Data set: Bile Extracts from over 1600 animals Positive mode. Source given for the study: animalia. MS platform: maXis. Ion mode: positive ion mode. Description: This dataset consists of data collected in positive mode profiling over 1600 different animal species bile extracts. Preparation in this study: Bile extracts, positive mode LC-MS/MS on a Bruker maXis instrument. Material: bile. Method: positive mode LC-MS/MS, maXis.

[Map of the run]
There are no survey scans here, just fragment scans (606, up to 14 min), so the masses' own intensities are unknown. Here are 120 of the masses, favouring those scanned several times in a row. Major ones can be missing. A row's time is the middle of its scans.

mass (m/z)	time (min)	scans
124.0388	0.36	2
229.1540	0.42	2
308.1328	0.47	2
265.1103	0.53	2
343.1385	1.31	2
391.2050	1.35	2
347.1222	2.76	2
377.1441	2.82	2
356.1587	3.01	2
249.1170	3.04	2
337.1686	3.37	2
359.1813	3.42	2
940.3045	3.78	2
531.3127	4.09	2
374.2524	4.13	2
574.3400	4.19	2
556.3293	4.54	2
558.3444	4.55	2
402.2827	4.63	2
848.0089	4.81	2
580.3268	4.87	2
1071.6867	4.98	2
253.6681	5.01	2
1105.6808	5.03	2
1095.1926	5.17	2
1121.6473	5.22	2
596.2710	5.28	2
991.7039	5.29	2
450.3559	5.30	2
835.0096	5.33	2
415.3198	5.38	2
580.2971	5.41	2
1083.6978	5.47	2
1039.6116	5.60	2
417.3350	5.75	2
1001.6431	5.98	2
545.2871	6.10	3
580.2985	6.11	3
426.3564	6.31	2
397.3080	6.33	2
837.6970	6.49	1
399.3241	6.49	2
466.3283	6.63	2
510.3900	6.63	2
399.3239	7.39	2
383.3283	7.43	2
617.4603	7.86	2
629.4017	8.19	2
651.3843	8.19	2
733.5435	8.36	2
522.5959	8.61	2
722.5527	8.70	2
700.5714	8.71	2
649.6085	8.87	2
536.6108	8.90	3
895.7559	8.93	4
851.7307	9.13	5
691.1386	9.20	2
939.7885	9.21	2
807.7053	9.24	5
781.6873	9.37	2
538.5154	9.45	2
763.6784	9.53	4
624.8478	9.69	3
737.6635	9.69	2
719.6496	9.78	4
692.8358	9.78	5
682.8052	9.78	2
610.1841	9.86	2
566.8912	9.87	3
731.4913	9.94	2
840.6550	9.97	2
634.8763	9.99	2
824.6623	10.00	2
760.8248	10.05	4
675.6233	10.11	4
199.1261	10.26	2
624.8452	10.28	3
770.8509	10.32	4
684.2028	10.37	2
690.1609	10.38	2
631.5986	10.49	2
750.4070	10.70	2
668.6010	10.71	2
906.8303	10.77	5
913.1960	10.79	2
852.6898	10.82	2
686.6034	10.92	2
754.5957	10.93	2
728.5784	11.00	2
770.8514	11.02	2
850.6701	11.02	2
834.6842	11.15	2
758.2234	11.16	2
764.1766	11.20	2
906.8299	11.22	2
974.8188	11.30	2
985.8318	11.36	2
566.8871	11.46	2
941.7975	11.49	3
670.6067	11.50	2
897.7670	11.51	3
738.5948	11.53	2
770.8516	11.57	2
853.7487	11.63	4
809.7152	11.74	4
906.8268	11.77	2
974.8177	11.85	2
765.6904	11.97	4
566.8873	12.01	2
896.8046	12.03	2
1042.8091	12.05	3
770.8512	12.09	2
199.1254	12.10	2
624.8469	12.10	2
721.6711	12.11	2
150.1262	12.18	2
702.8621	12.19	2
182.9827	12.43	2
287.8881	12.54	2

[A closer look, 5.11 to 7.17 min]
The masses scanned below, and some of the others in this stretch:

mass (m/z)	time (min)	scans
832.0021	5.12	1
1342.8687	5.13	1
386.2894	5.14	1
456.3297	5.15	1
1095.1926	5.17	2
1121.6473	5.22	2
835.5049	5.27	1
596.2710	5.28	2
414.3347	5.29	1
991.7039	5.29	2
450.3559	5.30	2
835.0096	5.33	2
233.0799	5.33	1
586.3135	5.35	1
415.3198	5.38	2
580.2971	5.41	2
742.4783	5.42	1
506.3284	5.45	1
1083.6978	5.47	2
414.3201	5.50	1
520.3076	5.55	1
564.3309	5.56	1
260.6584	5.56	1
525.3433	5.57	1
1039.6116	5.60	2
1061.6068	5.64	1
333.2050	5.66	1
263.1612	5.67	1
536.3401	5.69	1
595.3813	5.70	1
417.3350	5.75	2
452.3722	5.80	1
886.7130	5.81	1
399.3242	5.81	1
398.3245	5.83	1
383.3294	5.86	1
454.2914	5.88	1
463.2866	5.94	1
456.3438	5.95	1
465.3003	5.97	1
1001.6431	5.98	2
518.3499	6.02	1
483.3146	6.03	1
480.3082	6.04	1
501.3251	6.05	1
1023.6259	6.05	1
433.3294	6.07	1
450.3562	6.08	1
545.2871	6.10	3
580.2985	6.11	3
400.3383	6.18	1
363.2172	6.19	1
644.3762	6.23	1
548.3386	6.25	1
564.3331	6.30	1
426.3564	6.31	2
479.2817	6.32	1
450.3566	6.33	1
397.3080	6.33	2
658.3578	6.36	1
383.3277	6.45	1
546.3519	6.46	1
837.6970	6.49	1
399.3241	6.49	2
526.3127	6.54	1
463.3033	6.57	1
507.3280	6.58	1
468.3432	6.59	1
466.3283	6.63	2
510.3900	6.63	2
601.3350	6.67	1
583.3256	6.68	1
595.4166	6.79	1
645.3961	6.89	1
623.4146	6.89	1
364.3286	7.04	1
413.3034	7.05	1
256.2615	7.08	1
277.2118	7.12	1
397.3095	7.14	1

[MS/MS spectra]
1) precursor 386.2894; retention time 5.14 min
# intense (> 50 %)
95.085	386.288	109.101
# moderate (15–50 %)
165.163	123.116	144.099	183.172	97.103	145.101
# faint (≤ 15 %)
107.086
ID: Ion formula C21H40NO5+; adduct and structure open.
Peaks: m/z 386.288 C21H40NO5+ (precursor) | m/z 183.172 C12H23O+ | m/z 165.163 C12H21+ | m/z 123.116 C9H15+ | m/z 109.101 C8H13+ | m/z 107.086 C8H11+ | m/z 95.085 C7H11+

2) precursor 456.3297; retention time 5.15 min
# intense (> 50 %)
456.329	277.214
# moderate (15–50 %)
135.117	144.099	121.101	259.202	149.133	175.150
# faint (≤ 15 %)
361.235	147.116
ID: A weak lead: CAR 18:2;O2, C25H45NO6, [M+H]+. A better scan would help confirm this.
Peaks: m/z 456.329 C25H46NO6+ (precursor) | m/z 361.235 C22H33O4+ | m/z 277.214 C18H29O2+ (C7H17NO4 lost) | m/z 149.133 C11H17+ | m/z 147.116 C11H15+ | m/z 135.117 C10H15+ | m/z 121.101 C9H13+

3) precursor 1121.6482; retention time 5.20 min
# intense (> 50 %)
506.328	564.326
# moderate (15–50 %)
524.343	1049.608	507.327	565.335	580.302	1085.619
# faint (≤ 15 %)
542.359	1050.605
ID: Best ion formula, uncertain: C58H102KN2O12S2+. This ion alone may not settle the call.
Peaks: m/z 1085.619 C58H98KN2O10S2+ (2 H2O lost) | m/z 1050.605 C55H97KNO11S2+ (C3H5NO lost)

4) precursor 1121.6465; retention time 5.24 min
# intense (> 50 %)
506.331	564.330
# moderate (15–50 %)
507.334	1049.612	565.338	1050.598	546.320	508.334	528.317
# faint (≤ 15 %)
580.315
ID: Best ion formula, uncertain: C58H102KN2O12S2+. This ion alone may not settle the call.

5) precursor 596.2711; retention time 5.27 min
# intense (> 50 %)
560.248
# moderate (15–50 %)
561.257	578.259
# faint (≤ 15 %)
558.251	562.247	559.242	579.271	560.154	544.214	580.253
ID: Best ion formula, uncertain: C26H49KNNaO8P+. This ion alone may not settle the call.
Peaks: m/z 578.259 C26H47KNNaO7P+ (H2O lost) | m/z 558.251 C23H47KNNaO8P+ (C3H2 lost)

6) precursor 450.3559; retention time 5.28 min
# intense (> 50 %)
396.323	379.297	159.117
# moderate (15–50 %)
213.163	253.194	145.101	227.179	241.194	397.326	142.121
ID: Level 3: related to the [M+H-H2O]+ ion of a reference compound, CC(CCC(O)CCO)C1CCC2C3C(O)CC4CC(O)CCC4(C)C3CC(O)C12C, with +CH3N (+29.0265 Da). Ion formula C27H48NO4+. The formula is firmer than the structure.
Peaks: m/z 241.194 C18H25+ | m/z 227.179 C17H23+ | m/z 213.163 C16H21+ | m/z 159.117 C12H15+ | m/z 145.101 C11H13+

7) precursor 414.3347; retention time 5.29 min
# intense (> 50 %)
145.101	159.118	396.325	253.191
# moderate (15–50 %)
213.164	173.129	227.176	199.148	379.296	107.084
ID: Ion formula C27H44NO2+; adduct and structure open. Class: Steroids and steroid derivatives.
Peaks: m/z 396.325 C27H42NO+ (H2O lost) | m/z 379.296 C27H39O+ (H2O + NH3 lost) | m/z 213.164 C16H21+ | m/z 199.148 C15H19+ | m/z 159.118 C12H15+ | m/z 145.101 C11H13+

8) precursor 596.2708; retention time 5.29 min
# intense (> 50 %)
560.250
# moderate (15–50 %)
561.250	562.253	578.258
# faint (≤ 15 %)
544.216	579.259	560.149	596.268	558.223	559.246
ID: Best ion formula, uncertain: C26H49KNNaO8P+. This ion alone may not settle the call.
Peaks: m/z 596.268 C26H49KNNaO8P+ (precursor) | m/z 578.258 C26H47KNNaO7P+ (H2O lost)

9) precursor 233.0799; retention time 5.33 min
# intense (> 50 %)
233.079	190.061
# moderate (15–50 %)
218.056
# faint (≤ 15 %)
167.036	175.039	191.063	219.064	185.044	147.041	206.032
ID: C13H13O4+; most likely C13H12O4 as [M+H]+. No structure assigned.
Peaks: m/z 233.079 C13H13O4+ (precursor) | m/z 219.064 C12H11O4+ (CH2 lost) | m/z 175.039 C10H7O3+ (C3H6O lost)

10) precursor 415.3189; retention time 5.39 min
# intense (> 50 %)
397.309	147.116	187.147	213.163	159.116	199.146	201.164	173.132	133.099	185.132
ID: Ion formula C27H43O3+; adduct and structure open.
Peaks: m/z 397.309 C27H41O2+ (H2O lost) | m/z 213.163 C16H21+ | m/z 201.164 C15H21+ | m/z 199.146 C15H19+ | m/z 187.147 C14H19+ | m/z 185.132 C14H17+ | m/z 173.132 C13H17+ | m/z 159.116 C12H15+ | m/z 147.116 C11H15+ | m/z 133.099 C10H13+

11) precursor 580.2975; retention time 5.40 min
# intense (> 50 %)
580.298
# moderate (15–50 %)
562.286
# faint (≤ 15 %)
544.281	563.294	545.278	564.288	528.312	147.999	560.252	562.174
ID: Losses from the precursor: H2O to 562.286, 2 H2O to 544.281.

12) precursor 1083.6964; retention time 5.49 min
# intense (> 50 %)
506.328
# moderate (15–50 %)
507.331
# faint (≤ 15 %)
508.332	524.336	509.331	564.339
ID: Ion formula C58H103N2O12S2+; adduct and structure open. Class: Steroids and steroid derivatives.

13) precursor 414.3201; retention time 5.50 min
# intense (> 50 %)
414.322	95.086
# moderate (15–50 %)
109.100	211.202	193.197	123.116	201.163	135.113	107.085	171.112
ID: Best ion formula, uncertain: C23H44NO5+. This ion alone may not settle the call.
Peaks: m/z 414.322 C23H44NO5+ (precursor) | m/z 201.163 C15H21+ | m/z 123.116 C9H15+ | m/z 109.100 C8H13+ | m/z 107.085 C8H11+ | m/z 95.086 C7H11+

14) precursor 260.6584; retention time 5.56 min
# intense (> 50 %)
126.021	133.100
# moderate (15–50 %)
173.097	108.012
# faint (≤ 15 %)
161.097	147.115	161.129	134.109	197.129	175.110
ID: No confident match or formula.

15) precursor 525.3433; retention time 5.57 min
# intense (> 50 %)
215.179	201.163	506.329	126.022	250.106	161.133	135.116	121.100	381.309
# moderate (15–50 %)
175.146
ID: Small ions: 161.133 C12H17+. Formula candidates: C30H45N4O4+, score 0.14.

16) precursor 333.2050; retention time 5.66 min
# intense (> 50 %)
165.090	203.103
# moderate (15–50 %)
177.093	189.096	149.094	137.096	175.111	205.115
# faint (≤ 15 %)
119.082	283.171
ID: Best ion formula, uncertain: C20H29O4+.
Peaks: m/z 283.171 C19H23O2+ | m/z 175.111 C12H15O+ (C8H14O3 lost) | m/z 165.090 C10H13O2+ (C10H16O2 lost) | m/z 137.096 C9H13O+ (C11H16O3 lost)

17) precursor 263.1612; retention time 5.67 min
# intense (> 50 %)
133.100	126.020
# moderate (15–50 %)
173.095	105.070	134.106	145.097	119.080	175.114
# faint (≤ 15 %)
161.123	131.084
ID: Small ions: 119.080 C4H11N2O2+.

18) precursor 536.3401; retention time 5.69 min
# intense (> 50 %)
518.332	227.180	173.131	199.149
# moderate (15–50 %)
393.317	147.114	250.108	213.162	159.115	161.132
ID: Losses from the precursor: H2O to 518.332. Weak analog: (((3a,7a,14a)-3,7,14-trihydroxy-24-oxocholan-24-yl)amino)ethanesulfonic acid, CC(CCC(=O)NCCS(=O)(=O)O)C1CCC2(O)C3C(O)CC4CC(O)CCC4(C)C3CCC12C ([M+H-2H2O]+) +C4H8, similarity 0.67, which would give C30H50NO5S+.

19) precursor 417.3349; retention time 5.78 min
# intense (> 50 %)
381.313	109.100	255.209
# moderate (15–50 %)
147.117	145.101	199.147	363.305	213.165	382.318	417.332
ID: Ion formula C27H45O3+; adduct and structure open.
Peaks: m/z 417.332 C27H45O3+ (precursor) | m/z 381.313 C27H41O+ (2 H2O lost) | m/z 363.305 C27H39+ (3 H2O lost) | m/z 255.209 C19H27+ (C8H18O3 lost) | m/z 213.165 C16H21+ | m/z 199.147 C15H19+ | m/z 147.117 C11H15+ | m/z 145.101 C11H13+ | m/z 109.100 C8H13+

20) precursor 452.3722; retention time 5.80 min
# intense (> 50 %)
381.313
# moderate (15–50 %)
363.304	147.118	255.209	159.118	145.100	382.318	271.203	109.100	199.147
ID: Tentatively C=CCOCCCC(C)C1CCC2C3C(O)CC4CC(O)CCC4(C)C3CC(O)C12C or a related isomer (C27H46O4, [M+NH4]+). Class: Steroids and steroid derivatives.
Peaks: m/z 381.313 C27H41O+ | m/z 363.304 C27H39+ | m/z 199.147 C15H19+ | m/z 159.118 C12H15+ | m/z 147.118 C11H15+ | m/z 145.100 C11H13+ | m/z 109.100 C8H13+

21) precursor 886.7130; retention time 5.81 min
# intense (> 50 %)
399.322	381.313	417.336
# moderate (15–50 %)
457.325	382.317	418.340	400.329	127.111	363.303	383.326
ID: Appears at about the same time as scan 20, and together they fit one molecule, C27H46O4, as [M+NH4]+ there and [2M+NH4]+ here. The ion is then C54H96NO8+.
Peaks: m/z 417.336 C27H45O3+ | m/z 399.322 C27H43O2+ | m/z 381.313 C27H41O+ | m/z 363.303 C27H39+ | m/z 127.111 C8H15O+

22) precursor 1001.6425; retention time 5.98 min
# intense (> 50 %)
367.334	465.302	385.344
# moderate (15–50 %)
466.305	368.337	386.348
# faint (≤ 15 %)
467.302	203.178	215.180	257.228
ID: Best ion formula, uncertain: C54H97O12S2+.
Peaks: m/z 385.344 C27H45O+ | m/z 367.334 C27H43+ | m/z 215.180 C16H23+ | m/z 203.178 C15H23+

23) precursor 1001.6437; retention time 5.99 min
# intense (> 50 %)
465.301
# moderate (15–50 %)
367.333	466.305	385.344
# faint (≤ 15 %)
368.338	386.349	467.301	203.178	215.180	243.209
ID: Best ion formula, uncertain: C54H97O12S2+. Class: Steroids and steroid derivatives.
Chance of each structure for C27H48O6S [2M+H]+: CC(C)C(CCC(C)C1CCC2C3C(O)CC4CC(O)CCC4(C)C3CCC12C)OS(=O)(=O)O (10%) | CC(CCCC(C)C1CCC2C3C(O)CC4CC(O)CCC4(C)C3CCC12C)COS(=O)(=O)O (in silico) (7%) | something else (83%)
Peaks: m/z 385.344 C27H45O+ | m/z 367.333 C27H43+ | m/z 203.178 C15H23+

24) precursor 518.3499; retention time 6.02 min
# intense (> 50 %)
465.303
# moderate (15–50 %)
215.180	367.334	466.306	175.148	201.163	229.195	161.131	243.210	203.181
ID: C27H52NO6S+; most likely C27H48O6S as [M+NH4]+. No structure assigned.
Chance of each structure for C27H48O6S [M+NH4]+: CC(CCCC(C)C1CCC2C3C(O)CC4CC(O)CCC4(C)C3CCC12C)COS(=O)(=O)O (in silico) (7%) | CC(C)C(CCC(C)C1CCC2C3C(O)CC4CC(O)CCC4(C)C3CCC12C)OS(=O)(=O)O (6%) | something else (87%)
Peaks: m/z 465.303 C27H45O4S+ (2 H2O + NH3 lost) | m/z 243.210 C18H27+ | m/z 229.195 C17H25+ | m/z 215.180 C16H23+ | m/z 203.181 C12H27S+ | m/z 201.163 C15H21+ | m/z 175.148 C13H19+ | m/z 161.131 C12H17+

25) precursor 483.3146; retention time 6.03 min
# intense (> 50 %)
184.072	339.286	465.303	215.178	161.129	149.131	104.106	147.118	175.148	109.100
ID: Losses from the precursor: H2O to 465.303. Small ions: 104.106 C5H14NO+. Possible markers: 104.106 (choline).

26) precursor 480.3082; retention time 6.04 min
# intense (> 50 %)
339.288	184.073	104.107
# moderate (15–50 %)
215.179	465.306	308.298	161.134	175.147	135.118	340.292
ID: Best ion formula, uncertain: C23H47NO7P+.
Peaks: m/z 339.288 C21H39O3+ (C2H8NO4P lost) | m/z 215.179 C16H23+ | m/z 184.073 C5H15NO4P+ | m/z 175.147 C13H19+ | m/z 135.118 C10H15+ | m/z 104.107 C5H14NO+

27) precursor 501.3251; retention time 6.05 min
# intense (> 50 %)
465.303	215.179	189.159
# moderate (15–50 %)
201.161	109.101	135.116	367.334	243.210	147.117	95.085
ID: Appears at about the same time as scan 24, and together they fit one molecule, C27H48O6S, as [M+NH4]+ there and [M+H]+ here. The ion is then C27H49O6S+.
Peaks: m/z 465.303 C27H45O4S+ (2 H2O lost) | m/z 243.210 C18H27+ | m/z 215.179 C16H23+ | m/z 147.117 C11H15+ | m/z 135.116 C10H15+ | m/z 109.101 C8H13+ | m/z 95.085 C7H11+

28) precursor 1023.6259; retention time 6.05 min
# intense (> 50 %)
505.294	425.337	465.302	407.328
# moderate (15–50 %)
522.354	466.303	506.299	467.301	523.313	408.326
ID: Comes out with scan 24, and together they fit one molecule, C27H48O6S, as [M+NH4]+ there and [2M+Na]+ here. The ion is then C54H96NaO12S2+.

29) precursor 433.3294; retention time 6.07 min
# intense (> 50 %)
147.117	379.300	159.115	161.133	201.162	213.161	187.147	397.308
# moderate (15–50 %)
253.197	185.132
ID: Ion formula C27H45O4+; adduct and structure open.
Peaks: m/z 397.308 C27H41O2+ (2 H2O lost) | m/z 379.300 C27H39O+ (3 H2O lost) | m/z 201.162 C15H21+ | m/z 187.147 C14H19+ | m/z 185.132 C14H17+ | m/z 161.133 C12H17+ | m/z 159.115 C12H15+ | m/z 147.117 C11H15+

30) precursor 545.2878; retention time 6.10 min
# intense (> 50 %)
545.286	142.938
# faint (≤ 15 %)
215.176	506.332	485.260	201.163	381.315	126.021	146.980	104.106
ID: Appears at about the same time as scan 24, and the two masses fit one molecule, C27H48O6S, as [M+NH4]+ there and [M+2Na-H]+ here. From this scan alone: Small ions: 104.106 C5H14NO+.

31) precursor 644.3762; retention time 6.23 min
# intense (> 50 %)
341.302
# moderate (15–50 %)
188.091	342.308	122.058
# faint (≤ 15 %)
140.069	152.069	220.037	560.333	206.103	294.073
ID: C29H59NO12P+; most likely C29H58NO12P as [M+H]+. No structure assigned. Class: Glycerophospholipids.
Chance of each structure for C29H58NO12P [M+H]+: CCCCCCCCCCCCCCCCCC(=O)OCC(O)COP(=O)(O)OCCNCC1(O)OCC(O)C(O)C1O (32%) | CCCCCCCCCCCCCCCCCC(=O)OC(CO)COP(=O)(O)OCCNCC1(O)OCC(O)C(O)C1O (17%) | something else (51%)
Peaks: m/z 560.333 C28H51NO8P+ | m/z 341.302 C21H41O3+ | m/z 206.103 C8H16NO5+ | m/z 188.091 C8H14NO4+ | m/z 152.069 C8H10NO2+ | m/z 140.069 C7H10NO2+ | m/z 122.058 C7H8NO+

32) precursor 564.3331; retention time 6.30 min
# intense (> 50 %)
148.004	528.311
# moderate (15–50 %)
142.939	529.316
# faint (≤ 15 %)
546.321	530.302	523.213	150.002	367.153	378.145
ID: C29H51NNaO6S+; most likely C29H51NO6S as [M+Na]+. No structure assigned.
Chance of each structure for C29H51NO6S [M+Na]+: 3alpha,7alpha-dihydroxy-5beta-cholestan-26-oyl taurine, CC(CCCC(C)C1CCC2C3C(O)CC4CC(O)CCC4(C)C3CCC12C)C(=O)NCCS(=O)(=O)O (10%) | CC(C)OC1CCC2(C)C(C1)CC(O)C1C2CCC2(C)C(C(C)CCC(=O)NCCS(=O)(=O)O)CCC12 (3%) | something else (87%)
Peaks: m/z 546.321 C29H49NNaO5S+ (H2O lost)

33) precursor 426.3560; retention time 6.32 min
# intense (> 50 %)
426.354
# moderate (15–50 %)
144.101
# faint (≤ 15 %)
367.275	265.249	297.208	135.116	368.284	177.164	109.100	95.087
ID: Ion formula C25H48NO4+; adduct and structure open.
Peaks: m/z 426.354 C25H48NO4+ (precursor) | m/z 297.208 C17H29O4+ (C8H19N lost) | m/z 177.164 C13H21+ | m/z 144.101 C7H14NO2+ | m/z 135.116 C10H15+ | m/z 109.100 C8H13+ | m/z 95.087 C7H11+

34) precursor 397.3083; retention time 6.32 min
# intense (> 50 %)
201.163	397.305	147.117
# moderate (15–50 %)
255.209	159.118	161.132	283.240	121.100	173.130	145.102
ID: Small ions: 159.118 C12H15+, 145.102 C11H13+. Formula candidates: C25H42NaO2+, score 0.10.

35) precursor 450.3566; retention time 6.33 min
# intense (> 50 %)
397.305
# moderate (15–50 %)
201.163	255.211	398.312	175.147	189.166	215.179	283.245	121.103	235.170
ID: Best ion formula, uncertain: C27H48NO4+.

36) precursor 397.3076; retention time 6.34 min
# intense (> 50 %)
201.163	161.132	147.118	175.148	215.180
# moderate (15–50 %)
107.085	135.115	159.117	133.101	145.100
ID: Small ions: 159.117 C12H15+. Formula candidates: C25H42NaO2+, score 0.11; C22H41N2O4+, score 0.09.

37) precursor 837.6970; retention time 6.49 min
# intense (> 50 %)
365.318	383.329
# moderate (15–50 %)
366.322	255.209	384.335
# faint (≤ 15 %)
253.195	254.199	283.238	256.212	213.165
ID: Best ion formula, uncertain: C54H93O6+. This ion alone may not settle the call.
Peaks: m/z 383.329 C27H43O+ | m/z 365.318 C27H41+ | m/z 255.209 C19H27+ | m/z 253.195 C19H25+ | m/z 213.165 C16H21+

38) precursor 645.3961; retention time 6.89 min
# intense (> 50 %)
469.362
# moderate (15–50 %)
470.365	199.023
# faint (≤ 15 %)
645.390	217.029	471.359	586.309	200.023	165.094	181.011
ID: C35H58NaO9+; most likely C35H58O9 as [M+Na]+. No structure assigned.
Peaks: m/z 645.390 C35H58NaO9+ (precursor) | m/z 469.362 C29H50NaO3+ (C6H8O6 lost)

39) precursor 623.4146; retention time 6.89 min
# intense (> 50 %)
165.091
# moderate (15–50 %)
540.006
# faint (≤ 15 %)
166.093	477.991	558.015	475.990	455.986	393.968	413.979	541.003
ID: Comes out with scan 38, and together they fit one molecule, C35H58O9, as [M+Na]+ there and [M+H]+ here. That would make the ion C35H59O9+.
Peaks: m/z 165.091 C10H13O2+

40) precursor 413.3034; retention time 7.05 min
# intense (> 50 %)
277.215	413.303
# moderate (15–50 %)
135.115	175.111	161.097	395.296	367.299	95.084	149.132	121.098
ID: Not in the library, but it fragments like a known compound (CC(CCC(=O)O)C1CCC2C3=CC=C4CC(=O)CCC4(C)C3CCC21C) offset by +42.0470 = +C3H6. That gives C27H40O3 ([M+H]+). The link is tentative.
Peaks: m/z 413.303 C27H41O3+ (precursor) | m/z 395.296 C27H39O2+ (H2O lost) | m/z 277.215 C18H29O2+ (C9H12O lost) | m/z 175.111 C12H15O+ | m/z 161.097 C11H13O+ | m/z 149.132 C11H17+ | m/z 135.115 C10H15+ | m/z 95.084 C7H11+

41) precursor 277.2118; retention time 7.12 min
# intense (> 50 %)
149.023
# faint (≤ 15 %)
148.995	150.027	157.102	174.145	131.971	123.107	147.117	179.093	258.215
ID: Ion formula C16H30NaO2+; adduct and structure open. This ion alone may not settle the call. Much of the strong signal is not assigned to this ion.

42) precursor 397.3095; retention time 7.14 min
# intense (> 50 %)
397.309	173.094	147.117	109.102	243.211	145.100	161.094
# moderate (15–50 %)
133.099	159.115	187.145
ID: Ion formula C27H41O2+; adduct and structure open.
Peaks: m/z 397.309 C27H41O2+ (precursor) | m/z 243.211 C18H27+ (C9H14O2 lost) | m/z 173.094 C12H13O+ | m/z 147.117 C11H15+ | m/z 145.100 C11H13+ | m/z 109.102 C8H13+

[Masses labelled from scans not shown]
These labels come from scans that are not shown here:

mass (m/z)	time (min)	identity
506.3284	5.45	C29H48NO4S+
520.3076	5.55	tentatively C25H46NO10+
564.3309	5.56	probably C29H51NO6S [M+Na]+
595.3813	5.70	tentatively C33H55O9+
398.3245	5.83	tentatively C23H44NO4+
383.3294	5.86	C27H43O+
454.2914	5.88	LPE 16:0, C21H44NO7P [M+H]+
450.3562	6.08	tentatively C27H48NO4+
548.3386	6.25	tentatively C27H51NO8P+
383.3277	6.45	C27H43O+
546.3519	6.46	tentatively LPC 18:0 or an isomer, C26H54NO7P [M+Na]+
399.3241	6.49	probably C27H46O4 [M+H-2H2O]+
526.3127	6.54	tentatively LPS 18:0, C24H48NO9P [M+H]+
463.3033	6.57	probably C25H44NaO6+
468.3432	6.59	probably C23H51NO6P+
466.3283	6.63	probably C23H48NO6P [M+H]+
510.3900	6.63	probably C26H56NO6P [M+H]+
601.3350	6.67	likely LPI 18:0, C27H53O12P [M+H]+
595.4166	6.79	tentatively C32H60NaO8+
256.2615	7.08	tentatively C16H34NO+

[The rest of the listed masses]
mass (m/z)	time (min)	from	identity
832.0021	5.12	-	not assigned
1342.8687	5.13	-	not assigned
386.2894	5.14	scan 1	C21H40NO5+
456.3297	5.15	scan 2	tentatively CAR 18:2;O2, C25H45NO6 [M+H]+
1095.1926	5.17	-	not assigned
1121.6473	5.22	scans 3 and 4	tentatively C58H102KN2O12S2+
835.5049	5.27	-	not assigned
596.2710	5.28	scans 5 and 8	tentatively C26H49KNNaO8P+
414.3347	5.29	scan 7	C27H44NO2+
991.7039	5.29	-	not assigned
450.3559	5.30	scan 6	C27H48NO4+
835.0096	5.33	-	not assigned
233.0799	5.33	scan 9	probably C13H12O4 [M+H]+
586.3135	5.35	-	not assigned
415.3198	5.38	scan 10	C27H43O3+
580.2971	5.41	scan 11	not assigned
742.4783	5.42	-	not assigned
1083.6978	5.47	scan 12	C58H103N2O12S2+
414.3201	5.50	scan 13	tentatively C23H44NO5+
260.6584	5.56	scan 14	not assigned
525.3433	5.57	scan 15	not assigned
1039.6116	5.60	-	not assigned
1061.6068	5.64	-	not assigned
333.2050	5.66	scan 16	tentatively C20H29O4+
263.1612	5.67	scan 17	not assigned
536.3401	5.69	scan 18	not assigned
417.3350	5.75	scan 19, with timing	probably [M+H-H2O]+ of the molecule that gives 452.3722 (C27H46O4)
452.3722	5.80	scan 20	tentatively C=CCOCCCC(C)C1CCC2C3C(O)CC4CC(O)CCC4(C)C3CC(O)C12C or an isomer, C27H46O4 [M+NH4]+
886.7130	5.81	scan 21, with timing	probably [2M+NH4]+ of the molecule that gives 452.3722 (C27H46O4)
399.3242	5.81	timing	probably [M+H-2H2O]+ of the molecule that gives 452.3722 (C27H46O4)
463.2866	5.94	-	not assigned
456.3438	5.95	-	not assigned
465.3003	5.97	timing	probably [M+H-2H2O]+ of the molecule that gives 518.3499 (C27H48O6S)
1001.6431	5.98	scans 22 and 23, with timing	probably [2M+H]+ of the molecule that gives 518.3499 (C27H48O6S)
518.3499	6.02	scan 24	probably C27H48O6S [M+NH4]+
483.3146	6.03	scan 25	not assigned
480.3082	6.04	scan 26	tentatively C23H47NO7P+
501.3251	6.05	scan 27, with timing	probably [M+H]+ of the molecule that gives 518.3499 (C27H48O6S)
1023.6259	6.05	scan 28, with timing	probably [2M+Na]+ of the molecule that gives 518.3499 (C27H48O6S)
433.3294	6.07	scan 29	C27H45O4+
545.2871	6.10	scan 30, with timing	probably [M+2Na-H]+ of the molecule that gives 518.3499 (C27H48O6S)
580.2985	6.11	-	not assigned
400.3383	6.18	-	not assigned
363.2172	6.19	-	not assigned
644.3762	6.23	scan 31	probably C29H58NO12P [M+H]+
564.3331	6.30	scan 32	probably C29H51NO6S [M+Na]+
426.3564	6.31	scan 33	C25H48NO4+
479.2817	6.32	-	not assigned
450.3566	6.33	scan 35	tentatively C27H48NO4+
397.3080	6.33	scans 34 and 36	not assigned
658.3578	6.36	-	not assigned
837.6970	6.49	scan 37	tentatively C54H93O6+
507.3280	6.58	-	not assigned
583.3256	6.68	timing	probably [M+H-H2O]+ of the molecule that gives 601.3350 (likely LPI 18:0)
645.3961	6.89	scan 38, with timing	probably [M+Na]+ of the molecule that gives 623.4146 (C35H58O9)
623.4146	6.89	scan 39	probably C35H58O9 [M+H]+
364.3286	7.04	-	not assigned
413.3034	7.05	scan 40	probably C27H40O3 [M+H]+
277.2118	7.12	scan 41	probably C16H30NaO2+ (the spectrum may be mixed)
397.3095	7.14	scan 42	C27H41O2+

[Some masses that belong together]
- At 5.80 min, 4 masses probably come from one molecule, tentatively C=CCOCCCC(C)C1CCC2C3C(O)CC4CC(O)CCC4(C)C3CC(O)C12C or an isomer (C27H46O4): 452.3722 [M+NH4]+, 417.3350 [M+H-H2O]+, 399.3242 [M+H-2H2O]+ and 886.7130 [2M+NH4]+.
- At 6.02 min, 6 masses probably come from one molecule, C27H48O6S: 518.3499 [M+NH4]+, 501.3251 [M+H]+, 465.3003 [M+H-2H2O]+, 545.2871 [M+2Na-H]+, 1001.6431 [2M+H]+ and 1023.6259 [2M+Na]+.
- At 6.67 min, 2 masses probably come from one molecule, likely LPI 18:0 (C27H53O12P): 601.3350 [M+H]+ and 583.3256 [M+H-H2O]+.
- At 6.89 min, 2 masses probably come from one molecule, C35H58O9: 623.4146 [M+H]+ and 645.3961 [M+Na]+.